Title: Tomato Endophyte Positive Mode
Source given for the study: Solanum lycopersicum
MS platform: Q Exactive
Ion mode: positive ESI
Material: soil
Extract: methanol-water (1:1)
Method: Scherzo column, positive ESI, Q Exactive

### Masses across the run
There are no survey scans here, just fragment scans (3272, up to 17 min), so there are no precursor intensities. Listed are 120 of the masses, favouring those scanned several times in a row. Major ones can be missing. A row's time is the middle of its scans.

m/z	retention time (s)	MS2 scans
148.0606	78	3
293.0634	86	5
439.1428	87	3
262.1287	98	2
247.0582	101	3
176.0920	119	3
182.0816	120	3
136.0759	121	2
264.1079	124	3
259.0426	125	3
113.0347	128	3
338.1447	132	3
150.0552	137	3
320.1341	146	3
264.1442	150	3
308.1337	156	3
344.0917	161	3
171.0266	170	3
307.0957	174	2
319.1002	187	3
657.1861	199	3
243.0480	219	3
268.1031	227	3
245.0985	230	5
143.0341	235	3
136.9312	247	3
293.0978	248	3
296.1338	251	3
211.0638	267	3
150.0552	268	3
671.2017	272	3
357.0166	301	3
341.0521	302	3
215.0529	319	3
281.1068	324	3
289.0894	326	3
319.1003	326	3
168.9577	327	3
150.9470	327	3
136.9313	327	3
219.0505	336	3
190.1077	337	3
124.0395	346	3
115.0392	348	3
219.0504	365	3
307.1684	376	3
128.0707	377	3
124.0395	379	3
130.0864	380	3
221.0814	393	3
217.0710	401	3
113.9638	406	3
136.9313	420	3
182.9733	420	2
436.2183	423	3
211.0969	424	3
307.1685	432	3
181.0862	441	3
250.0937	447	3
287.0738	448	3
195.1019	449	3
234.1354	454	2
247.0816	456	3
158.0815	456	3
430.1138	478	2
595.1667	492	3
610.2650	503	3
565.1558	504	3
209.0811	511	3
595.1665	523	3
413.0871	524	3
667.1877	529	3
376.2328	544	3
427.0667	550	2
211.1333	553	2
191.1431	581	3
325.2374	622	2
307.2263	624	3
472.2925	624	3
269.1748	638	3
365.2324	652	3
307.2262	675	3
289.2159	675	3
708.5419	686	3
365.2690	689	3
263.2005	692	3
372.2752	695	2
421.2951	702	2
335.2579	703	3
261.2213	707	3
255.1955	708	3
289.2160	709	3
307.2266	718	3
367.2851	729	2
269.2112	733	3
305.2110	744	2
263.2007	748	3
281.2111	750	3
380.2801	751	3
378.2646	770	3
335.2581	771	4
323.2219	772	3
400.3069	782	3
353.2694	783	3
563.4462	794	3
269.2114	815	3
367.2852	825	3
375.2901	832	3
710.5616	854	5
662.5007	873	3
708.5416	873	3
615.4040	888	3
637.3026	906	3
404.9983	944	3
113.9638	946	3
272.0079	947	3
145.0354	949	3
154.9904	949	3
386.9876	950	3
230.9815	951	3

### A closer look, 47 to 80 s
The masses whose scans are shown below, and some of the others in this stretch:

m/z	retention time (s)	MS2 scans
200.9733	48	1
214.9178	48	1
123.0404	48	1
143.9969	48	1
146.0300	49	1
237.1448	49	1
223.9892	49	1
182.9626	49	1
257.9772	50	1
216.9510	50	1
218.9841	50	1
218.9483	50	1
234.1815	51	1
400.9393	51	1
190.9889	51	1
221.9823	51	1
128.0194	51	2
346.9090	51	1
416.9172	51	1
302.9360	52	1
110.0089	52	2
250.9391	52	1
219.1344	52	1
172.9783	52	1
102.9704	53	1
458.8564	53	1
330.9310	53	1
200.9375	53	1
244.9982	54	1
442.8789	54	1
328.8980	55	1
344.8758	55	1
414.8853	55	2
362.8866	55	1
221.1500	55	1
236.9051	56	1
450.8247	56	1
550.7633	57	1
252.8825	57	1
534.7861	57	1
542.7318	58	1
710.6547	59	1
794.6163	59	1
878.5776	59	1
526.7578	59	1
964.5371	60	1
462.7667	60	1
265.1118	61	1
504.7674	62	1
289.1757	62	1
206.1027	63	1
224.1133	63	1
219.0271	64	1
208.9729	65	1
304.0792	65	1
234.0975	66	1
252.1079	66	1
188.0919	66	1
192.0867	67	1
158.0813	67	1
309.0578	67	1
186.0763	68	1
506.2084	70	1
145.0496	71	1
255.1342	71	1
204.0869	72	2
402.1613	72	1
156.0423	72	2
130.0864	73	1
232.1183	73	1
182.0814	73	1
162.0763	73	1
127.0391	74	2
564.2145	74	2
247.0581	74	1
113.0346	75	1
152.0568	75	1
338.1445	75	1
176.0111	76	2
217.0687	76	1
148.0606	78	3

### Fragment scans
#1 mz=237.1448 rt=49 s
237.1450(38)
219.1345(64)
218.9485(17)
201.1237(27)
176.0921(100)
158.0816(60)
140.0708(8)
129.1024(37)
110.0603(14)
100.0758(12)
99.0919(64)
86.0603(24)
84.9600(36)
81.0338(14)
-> Ion C9H21N2O5+, likely [M+H]+ of C9H20N2O5; structure open.
Peak formulas, by exact mass: m/z 81.0338 C5H5O+ | m/z 86.0603 C4H8NO+ | m/z 99.0919 C5H11N2+ | m/z 100.0758 C5H10NO+ | m/z 110.0603 C6H8NO+ | m/z 129.1024 C6H13N2O+ | m/z 140.0708 C7H10NO2+ | m/z 158.0816 C7H12NO3+ | m/z 176.0921 C7H14NO4+ (loss of C2H7NO) | m/z 201.1237 C9H17N2O3+ (loss of 2 H2O) | m/z 219.1345 C9H19N2O4+ (loss of H2O) | m/z 237.1450 C9H21N2O5+ (precursor)

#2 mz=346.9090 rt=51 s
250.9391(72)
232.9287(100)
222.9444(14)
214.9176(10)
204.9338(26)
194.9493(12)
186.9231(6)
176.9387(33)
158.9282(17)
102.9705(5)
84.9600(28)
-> Likely inorganic or metal-containing ion.

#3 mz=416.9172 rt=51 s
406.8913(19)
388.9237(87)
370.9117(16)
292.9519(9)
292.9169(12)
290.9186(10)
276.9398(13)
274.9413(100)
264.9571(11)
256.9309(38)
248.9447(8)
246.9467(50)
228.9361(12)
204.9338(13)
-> Likely inorganic or metal-containing ion.

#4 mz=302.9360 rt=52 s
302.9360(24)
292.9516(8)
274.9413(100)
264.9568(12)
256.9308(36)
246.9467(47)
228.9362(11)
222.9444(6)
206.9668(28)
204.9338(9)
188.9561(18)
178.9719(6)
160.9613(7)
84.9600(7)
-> Likely inorganic or metal-containing ion.

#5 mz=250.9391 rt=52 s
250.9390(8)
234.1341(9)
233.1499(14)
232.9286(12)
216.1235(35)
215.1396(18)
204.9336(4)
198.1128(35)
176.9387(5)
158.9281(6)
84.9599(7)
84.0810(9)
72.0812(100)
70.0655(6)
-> Likely inorganic or metal-containing ion. This scan alone may not settle the call.

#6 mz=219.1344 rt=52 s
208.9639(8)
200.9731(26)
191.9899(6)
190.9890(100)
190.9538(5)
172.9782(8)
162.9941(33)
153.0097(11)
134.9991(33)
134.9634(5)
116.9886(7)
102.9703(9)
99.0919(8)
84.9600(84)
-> Ion formula C9H19N2O4+; adduct and structure open. This ion alone may not settle the call.

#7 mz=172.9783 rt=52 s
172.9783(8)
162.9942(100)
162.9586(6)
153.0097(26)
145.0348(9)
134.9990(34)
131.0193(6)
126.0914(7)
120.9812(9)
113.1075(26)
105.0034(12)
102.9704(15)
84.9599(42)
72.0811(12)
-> Unknown.

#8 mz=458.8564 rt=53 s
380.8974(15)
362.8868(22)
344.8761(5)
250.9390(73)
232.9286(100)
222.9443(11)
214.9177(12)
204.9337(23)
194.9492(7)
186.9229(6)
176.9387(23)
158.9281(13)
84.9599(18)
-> Likely inorganic or metal-containing ion.

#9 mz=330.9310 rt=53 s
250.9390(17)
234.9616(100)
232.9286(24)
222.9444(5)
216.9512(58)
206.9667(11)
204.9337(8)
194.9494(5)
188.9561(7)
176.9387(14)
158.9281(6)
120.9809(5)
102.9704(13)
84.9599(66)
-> Likely inorganic or metal-containing ion.

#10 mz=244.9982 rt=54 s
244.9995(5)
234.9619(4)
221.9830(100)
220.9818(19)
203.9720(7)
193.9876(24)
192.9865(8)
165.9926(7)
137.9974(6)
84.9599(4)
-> Likely inorganic or metal-containing ion.

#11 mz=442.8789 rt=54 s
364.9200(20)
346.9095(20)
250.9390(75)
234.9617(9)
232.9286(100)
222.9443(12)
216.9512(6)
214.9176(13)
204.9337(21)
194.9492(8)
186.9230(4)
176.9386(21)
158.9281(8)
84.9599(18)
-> Likely inorganic or metal-containing ion.

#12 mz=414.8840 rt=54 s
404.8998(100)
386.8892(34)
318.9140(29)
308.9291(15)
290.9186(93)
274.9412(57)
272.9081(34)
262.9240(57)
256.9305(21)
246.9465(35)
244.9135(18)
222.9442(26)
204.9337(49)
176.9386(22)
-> Likely inorganic or metal-containing ion.

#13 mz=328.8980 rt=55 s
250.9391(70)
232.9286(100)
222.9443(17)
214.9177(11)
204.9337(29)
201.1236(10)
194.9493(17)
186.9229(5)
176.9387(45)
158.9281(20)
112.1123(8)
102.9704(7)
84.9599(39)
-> Likely inorganic or metal-containing ion.

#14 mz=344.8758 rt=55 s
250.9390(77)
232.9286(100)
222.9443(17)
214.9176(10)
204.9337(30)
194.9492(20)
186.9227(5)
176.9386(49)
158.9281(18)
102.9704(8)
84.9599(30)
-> Likely inorganic or metal-containing ion.

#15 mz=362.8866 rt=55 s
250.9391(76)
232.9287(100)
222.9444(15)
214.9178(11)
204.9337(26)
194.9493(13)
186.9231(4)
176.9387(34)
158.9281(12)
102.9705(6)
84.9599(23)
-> Likely inorganic or metal-containing ion.

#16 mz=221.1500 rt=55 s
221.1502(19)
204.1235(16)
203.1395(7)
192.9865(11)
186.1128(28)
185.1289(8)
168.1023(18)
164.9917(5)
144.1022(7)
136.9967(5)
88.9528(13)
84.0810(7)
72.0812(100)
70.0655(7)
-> Ion C9H21N2O4+, likely [M+H]+ of C9H20N2O4; structure open. Class: Organooxygen compounds.
Peak formulas, by exact mass: m/z 70.0655 C4H8N+ | m/z 72.0812 C4H10N+ | m/z 84.0810 C5H10N+ | m/z 144.1022 C7H14NO2+ (loss of C2H7NO2) | m/z 168.1023 C9H14NO2+ (loss of 2 H2O + NH3) | m/z 185.1289 C9H17N2O2+ (loss of 2 H2O) | m/z 186.1128 C9H16NO3+ (loss of H2O + NH3) | m/z 203.1395 C9H19N2O3+ (loss of H2O) | m/z 204.1235 C9H18NO4+ (loss of NH3) | m/z 221.1502 C9H21N2O4+ (precursor)
Chance of each structure for C9H20N2O4 [M+H]+: NCCCCNCC(=O)C(O)C(O)CO (in silico), p=18% | 2-(4-aminobutylamino)oxane-3,4,5-triol, NCCCCNC1OCC(O)C(O)C1O, p=7% | none of these, p=75%

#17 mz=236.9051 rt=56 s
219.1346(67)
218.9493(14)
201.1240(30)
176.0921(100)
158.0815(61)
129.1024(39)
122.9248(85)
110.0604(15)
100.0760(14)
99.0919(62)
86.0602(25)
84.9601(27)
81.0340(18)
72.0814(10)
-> Likely inorganic or metal-containing ion. This scan alone may not settle the call.

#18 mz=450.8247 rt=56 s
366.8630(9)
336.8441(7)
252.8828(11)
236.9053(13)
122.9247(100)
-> Likely inorganic or metal-containing ion.

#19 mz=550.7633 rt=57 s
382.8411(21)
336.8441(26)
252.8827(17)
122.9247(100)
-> Likely inorganic or metal-containing ion.

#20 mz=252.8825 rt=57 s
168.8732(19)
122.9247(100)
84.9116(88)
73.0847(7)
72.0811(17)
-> Likely inorganic or metal-containing ion.

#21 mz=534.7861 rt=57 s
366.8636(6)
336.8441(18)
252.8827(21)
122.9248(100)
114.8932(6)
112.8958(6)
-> Likely inorganic or metal-containing ion.

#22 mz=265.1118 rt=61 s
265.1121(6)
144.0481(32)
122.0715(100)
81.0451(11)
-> Ion formula C12H17N4OS+; adduct and structure open. Class: Diazines.
Peak formulas, by exact mass: m/z 81.0451 C4H5N2+ | m/z 122.0715 C6H8N3+ | m/z 144.0481 C6H10NOS+ | m/z 265.1121 C12H17N4OS+ (precursor)

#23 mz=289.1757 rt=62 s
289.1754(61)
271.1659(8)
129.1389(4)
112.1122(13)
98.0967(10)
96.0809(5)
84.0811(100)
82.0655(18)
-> Ion formula C13H25N2O5+; adduct and structure open.
Peak formulas, by exact mass: m/z 82.0655 C5H8N+ | m/z 84.0811 C5H10N+ | m/z 96.0809 C6H10N+ | m/z 98.0967 C6H12N+ | m/z 112.1122 C7H14N+ | m/z 129.1389 C7H17N2+ | m/z 271.1659 C13H23N2O4+ (loss of H2O) | m/z 289.1754 C13H25N2O5+ (precursor)

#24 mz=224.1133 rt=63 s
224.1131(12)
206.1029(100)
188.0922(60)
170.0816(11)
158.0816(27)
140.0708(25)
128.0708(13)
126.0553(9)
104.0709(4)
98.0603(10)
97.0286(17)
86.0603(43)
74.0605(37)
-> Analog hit: a known compound | CC(NC(C=O)C(O)C(O)C(O)CO)C(O)O | [M+H]+ | delta -30.0106 | -CH2O. 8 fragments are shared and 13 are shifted. Ion C8H18NO6+, neutral C8H17NO6.
Peak formulas, by exact mass: m/z 74.0605 C3H8NO+ | m/z 86.0603 C4H8NO+ | m/z 97.0286 C5H5O2+ | m/z 98.0603 C5H8NO+ | m/z 104.0709 C4H10NO2+ | m/z 126.0553 C6H8NO2+ | m/z 128.0708 C6H10NO2+ | m/z 140.0708 C7H10NO2+ | m/z 158.0816 C7H12NO3+ | m/z 170.0816 C8H12NO3+ (loss of 3 H2O) | m/z 188.0922 C8H14NO4+ (loss of 2 H2O) | m/z 206.1029 C8H16NO5+ (loss of H2O) | m/z 224.1131 C8H18NO6+ (precursor)

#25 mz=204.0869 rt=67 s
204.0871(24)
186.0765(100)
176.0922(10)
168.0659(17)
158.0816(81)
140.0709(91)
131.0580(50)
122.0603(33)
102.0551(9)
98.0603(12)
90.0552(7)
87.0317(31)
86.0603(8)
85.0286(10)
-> Ion formula C8H14NO5+; adduct and structure open.
Peak formulas, by exact mass: m/z 85.0286 C4H5O2+ | m/z 86.0603 C4H8NO+ | m/z 90.0552 C3H8NO2+ | m/z 98.0603 C5H8NO+ | m/z 102.0551 C4H8NO2+ | m/z 122.0603 C7H8NO+ | m/z 140.0709 C7H10NO2+ (loss of CH2O2 + H2O) | m/z 158.0816 C7H12NO3+ (loss of CH2O2) | m/z 168.0659 C8H10NO3+ (loss of 2 H2O) | m/z 176.0922 C7H14NO4+ (loss of CO) | m/z 186.0765 C8H12NO4+ (loss of H2O) | m/z 204.0871 C8H14NO5+ (precursor)

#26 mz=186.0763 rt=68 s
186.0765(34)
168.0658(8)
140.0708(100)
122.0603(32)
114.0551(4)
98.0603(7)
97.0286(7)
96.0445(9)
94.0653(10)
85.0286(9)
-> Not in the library, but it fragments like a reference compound (CCC(NC(CC(=O)O)C(=O)O)C(=O)O) offset by -34.0055 = -H2O2. 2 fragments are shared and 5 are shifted. Ion C8H12NO4+, neutral C8H11NO4. Reads as H2O2 fewer. The link is tentative.
Peak formulas, by exact mass: m/z 94.0653 C6H8N+ (loss of C2H4O4) | m/z 98.0603 C5H8NO+ (loss of C3H4O3) | m/z 114.0551 C5H8NO2+ (loss of C3H4O2) | m/z 122.0603 C7H8NO+ (loss of CH2O2 + H2O) | m/z 140.0708 C7H10NO2+ (loss of CH2O2) | m/z 186.0765 C8H12NO4+ (precursor)

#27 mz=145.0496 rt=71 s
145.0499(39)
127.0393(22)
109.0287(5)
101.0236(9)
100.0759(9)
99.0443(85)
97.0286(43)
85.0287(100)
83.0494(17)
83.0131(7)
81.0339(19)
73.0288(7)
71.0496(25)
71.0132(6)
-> Ion formula C6H9O4+; adduct and structure open.
Peak formulas, by exact mass: m/z 71.0132 C3H3O2+ (loss of C3H6O2) | m/z 71.0496 C4H7O+ (loss of C2H2O3) | m/z 73.0288 C3H5O2+ (loss of C3H4O2) | m/z 81.0339 C5H5O+ (loss of CH2O2 + H2O) | m/z 83.0131 C4H3O2+ (loss of C2H6O2) | m/z 83.0494 C5H7O+ (loss of CH2O3) | m/z 85.0287 C4H5O2+ (loss of C2H4O2) | m/z 97.0286 C5H5O2+ (loss of CH4O2) | m/z 99.0443 C5H7O2+ (loss of CH2O2) | m/z 101.0236 C4H5O3+ (loss of C2H4O) | m/z 109.0287 C6H5O2+ (loss of 2 H2O) | m/z 127.0393 C6H7O3+ (loss of H2O) | m/z 145.0499 C6H9O4+ (precursor)

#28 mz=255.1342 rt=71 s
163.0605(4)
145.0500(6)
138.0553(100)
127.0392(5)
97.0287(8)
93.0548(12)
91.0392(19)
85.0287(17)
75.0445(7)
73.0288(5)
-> Best ion formula, uncertain: C12H19N2O4+.
Peak formulas, by exact mass: m/z 73.0288 C3H5O2+ | m/z 75.0445 C3H7O2+ | m/z 85.0287 C4H5O2+ | m/z 91.0392 C3H7O3+ | m/z 93.0548 C3H9O3+ | m/z 97.0287 C5H5O2+ | m/z 127.0392 C6H7O3+ | m/z 138.0553 C7H8NO2+ | m/z 145.0500 C6H9O4+

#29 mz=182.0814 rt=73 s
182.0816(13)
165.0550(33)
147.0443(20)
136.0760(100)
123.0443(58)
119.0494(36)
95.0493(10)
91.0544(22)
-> Ion formula C9H12NO3+; adduct and structure open. Class: Carboxylic acids and derivatives.
Peak formulas, by exact mass: m/z 91.0544 C7H7+ (loss of C2H5NO3) | m/z 95.0493 C6H7O+ (loss of C3H5NO2) | m/z 119.0494 C8H7O+ (loss of CH5NO2) | m/z 123.0443 C7H7O2+ (loss of C2H5NO) | m/z 136.0760 C8H10NO+ (loss of CH2O2) | m/z 147.0443 C9H7O2+ (loss of H2O + NH3) | m/z 165.0550 C9H9O3+ (loss of NH3) | m/z 182.0816 C9H12NO3+ (precursor)

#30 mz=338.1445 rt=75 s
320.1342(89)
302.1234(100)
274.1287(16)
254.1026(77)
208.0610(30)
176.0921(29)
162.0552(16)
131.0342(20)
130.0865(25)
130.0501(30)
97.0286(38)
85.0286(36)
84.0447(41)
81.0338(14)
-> Ion C13H24NO9+, likely [M+H]+ of C13H23NO9; structure open. Class: Carboxylic acids and derivatives.
Peak formulas, by exact mass: m/z 81.0338 C5H5O+ | m/z 84.0447 C4H6NO+ | m/z 85.0286 C4H5O2+ | m/z 97.0286 C5H5O2+ | m/z 130.0501 C5H8NO3+ | m/z 130.0865 C6H12NO2+ | m/z 131.0342 C5H7O4+ | m/z 162.0552 C9H8NO2+ | m/z 176.0921 C7H14NO4+ | m/z 208.0610 C10H10NO4+ | m/z 254.1026 C12H16NO5+ | m/z 274.1287 C12H20NO6+ (loss of CH2O2 + H2O) | m/z 302.1234 C13H20NO7+ (loss of 2 H2O) | m/z 320.1342 C13H22NO8+ (loss of H2O)
Chance of each structure for C13H23NO9 [M+H]+: CCOC(=O)CCC(NCC(=O)C(O)C(O)C(O)CO)C(=O)O (in silico), p=15% | none of these, p=85%

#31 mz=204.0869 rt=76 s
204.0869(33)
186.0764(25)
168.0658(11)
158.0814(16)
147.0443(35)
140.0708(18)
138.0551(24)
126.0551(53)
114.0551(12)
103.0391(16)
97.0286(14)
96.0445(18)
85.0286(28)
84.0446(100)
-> Ion formula C8H14NO5+; adduct and structure open. Class: Organooxygen compounds.
Peak formulas, by exact mass: m/z 84.0446 C4H6NO+ | m/z 85.0286 C4H5O2+ | m/z 96.0445 C5H6NO+ | m/z 97.0286 C5H5O2+ | m/z 103.0391 C4H7O3+ | m/z 114.0551 C5H8NO2+ (loss of C3H6O3) | m/z 126.0551 C6H8NO2+ (loss of C2H6O3) | m/z 138.0551 C7H8NO2+ | m/z 140.0708 C7H10NO2+ (loss of CH2O2 + H2O) | m/z 158.0814 C7H12NO3+ (loss of CH2O2) | m/z 168.0658 C8H10NO3+ (loss of 2 H2O) | m/z 186.0764 C8H12NO4+ (loss of H2O) | m/z 204.0869 C8H14NO5+ (precursor)

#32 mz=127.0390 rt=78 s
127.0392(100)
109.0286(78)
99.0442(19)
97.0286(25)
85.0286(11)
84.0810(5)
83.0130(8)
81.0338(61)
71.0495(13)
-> Level 3: related to the [M+H]+ ion of a known compound, Cc1cc(O)c(C)o1, with +O -H2 (+13.9793 Da). (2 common, 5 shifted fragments) Formula C6H6O3, [M+H]+. Reads as CH2 oxidized to a carbonyl. Treat the relationship as a lead only.
Peak formulas, by exact mass: m/z 71.0495 C4H7O+ (loss of C2O2) | m/z 81.0338 C5H5O+ (loss of CH2O2) | m/z 83.0130 C4H3O2+ (loss of C2H4O) | m/z 85.0286 C4H5O2+ (loss of C2H2O) | m/z 99.0442 C5H7O2+ (loss of CO) | m/z 109.0286 C6H5O2+ (loss of H2O) | m/z 127.0392 C6H7O3+ (precursor)

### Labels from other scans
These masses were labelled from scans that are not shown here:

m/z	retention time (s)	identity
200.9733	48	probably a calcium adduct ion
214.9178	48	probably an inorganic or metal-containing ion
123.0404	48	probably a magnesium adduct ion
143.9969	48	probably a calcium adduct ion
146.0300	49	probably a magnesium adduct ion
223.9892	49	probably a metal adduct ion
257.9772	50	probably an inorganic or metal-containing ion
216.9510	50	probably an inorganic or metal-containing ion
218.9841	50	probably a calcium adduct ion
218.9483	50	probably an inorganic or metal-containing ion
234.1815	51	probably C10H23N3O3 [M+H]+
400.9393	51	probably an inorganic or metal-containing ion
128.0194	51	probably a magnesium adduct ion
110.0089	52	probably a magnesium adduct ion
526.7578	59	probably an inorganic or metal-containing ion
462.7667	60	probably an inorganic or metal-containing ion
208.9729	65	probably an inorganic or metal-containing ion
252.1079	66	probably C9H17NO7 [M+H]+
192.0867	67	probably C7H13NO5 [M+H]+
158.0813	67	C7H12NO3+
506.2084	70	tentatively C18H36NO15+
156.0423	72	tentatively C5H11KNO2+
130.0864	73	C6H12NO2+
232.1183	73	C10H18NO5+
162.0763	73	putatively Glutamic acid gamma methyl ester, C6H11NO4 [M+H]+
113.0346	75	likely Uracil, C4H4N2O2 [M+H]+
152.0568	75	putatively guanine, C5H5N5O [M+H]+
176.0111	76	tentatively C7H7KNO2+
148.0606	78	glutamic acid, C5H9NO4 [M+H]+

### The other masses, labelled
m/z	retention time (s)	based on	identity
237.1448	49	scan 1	probably C9H20N2O5 [M+H]+
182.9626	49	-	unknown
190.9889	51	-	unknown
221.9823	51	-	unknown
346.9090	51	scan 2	probably an inorganic or metal-containing ion
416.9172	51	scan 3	probably an inorganic or metal-containing ion
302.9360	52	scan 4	probably an inorganic or metal-containing ion
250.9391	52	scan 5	probably an inorganic or metal-containing ion
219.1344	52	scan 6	probably C9H19N2O4+
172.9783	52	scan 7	unknown
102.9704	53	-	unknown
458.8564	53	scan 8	probably an inorganic or metal-containing ion
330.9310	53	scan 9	probably an inorganic or metal-containing ion
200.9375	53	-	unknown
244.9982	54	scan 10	probably an inorganic or metal-containing ion
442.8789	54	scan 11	probably an inorganic or metal-containing ion
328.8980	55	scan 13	probably an inorganic or metal-containing ion
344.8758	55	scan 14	probably an inorganic or metal-containing ion
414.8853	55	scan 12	probably an inorganic or metal-containing ion
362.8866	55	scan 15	probably an inorganic or metal-containing ion
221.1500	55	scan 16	probably C9H20N2O4 [M+H]+
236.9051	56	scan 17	probably an inorganic or metal-containing ion
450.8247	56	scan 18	probably an inorganic or metal-containing ion
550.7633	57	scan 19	probably an inorganic or metal-containing ion
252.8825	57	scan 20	probably an inorganic or metal-containing ion
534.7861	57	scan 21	probably an inorganic or metal-containing ion
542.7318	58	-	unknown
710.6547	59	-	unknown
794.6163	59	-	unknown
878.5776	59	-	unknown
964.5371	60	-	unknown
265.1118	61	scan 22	C12H17N4OS+
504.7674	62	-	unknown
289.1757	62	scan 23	C13H25N2O5+
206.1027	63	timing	probably [M+H-H2O]+ of the molecule that gives 224.1133 (C8H17NO6)
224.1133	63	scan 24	probably C8H17NO6 [M+H]+
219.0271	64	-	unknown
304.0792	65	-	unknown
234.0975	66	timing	probably [M+H-H2O]+ of the molecule that gives 252.1079 (C9H17NO7)
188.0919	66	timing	probably [M+H-2H2O]+ of the molecule that gives 224.1133 (C8H17NO6)
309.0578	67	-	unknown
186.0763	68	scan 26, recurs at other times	C8H12NO4+ (perhaps background, or a peak's tail)
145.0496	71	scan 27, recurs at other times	C6H9O4+ (perhaps background, or a peak's tail)
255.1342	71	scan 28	tentatively C12H19N2O4+
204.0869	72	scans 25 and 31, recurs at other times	C8H14NO5+ (perhaps background, or a peak's tail)
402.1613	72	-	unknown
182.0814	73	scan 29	C9H12NO3+
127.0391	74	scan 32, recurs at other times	probably C6H6O3 [M+H]+ (perhaps background, or a peak's tail)
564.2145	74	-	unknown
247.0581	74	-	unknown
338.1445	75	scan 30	probably C13H23NO9 [M+H]+
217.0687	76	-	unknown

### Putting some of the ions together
- At 63 s, 3 masses probably come from one molecule, C8H17NO6: 224.1133 [M+H]+, 206.1027 [M+H-H2O]+ and 188.0919 [M+H-2H2O]+.
- At 66 s, 2 masses probably come from one molecule, C9H17NO7: 252.1079 [M+H]+ and 234.0975 [M+H-H2O]+.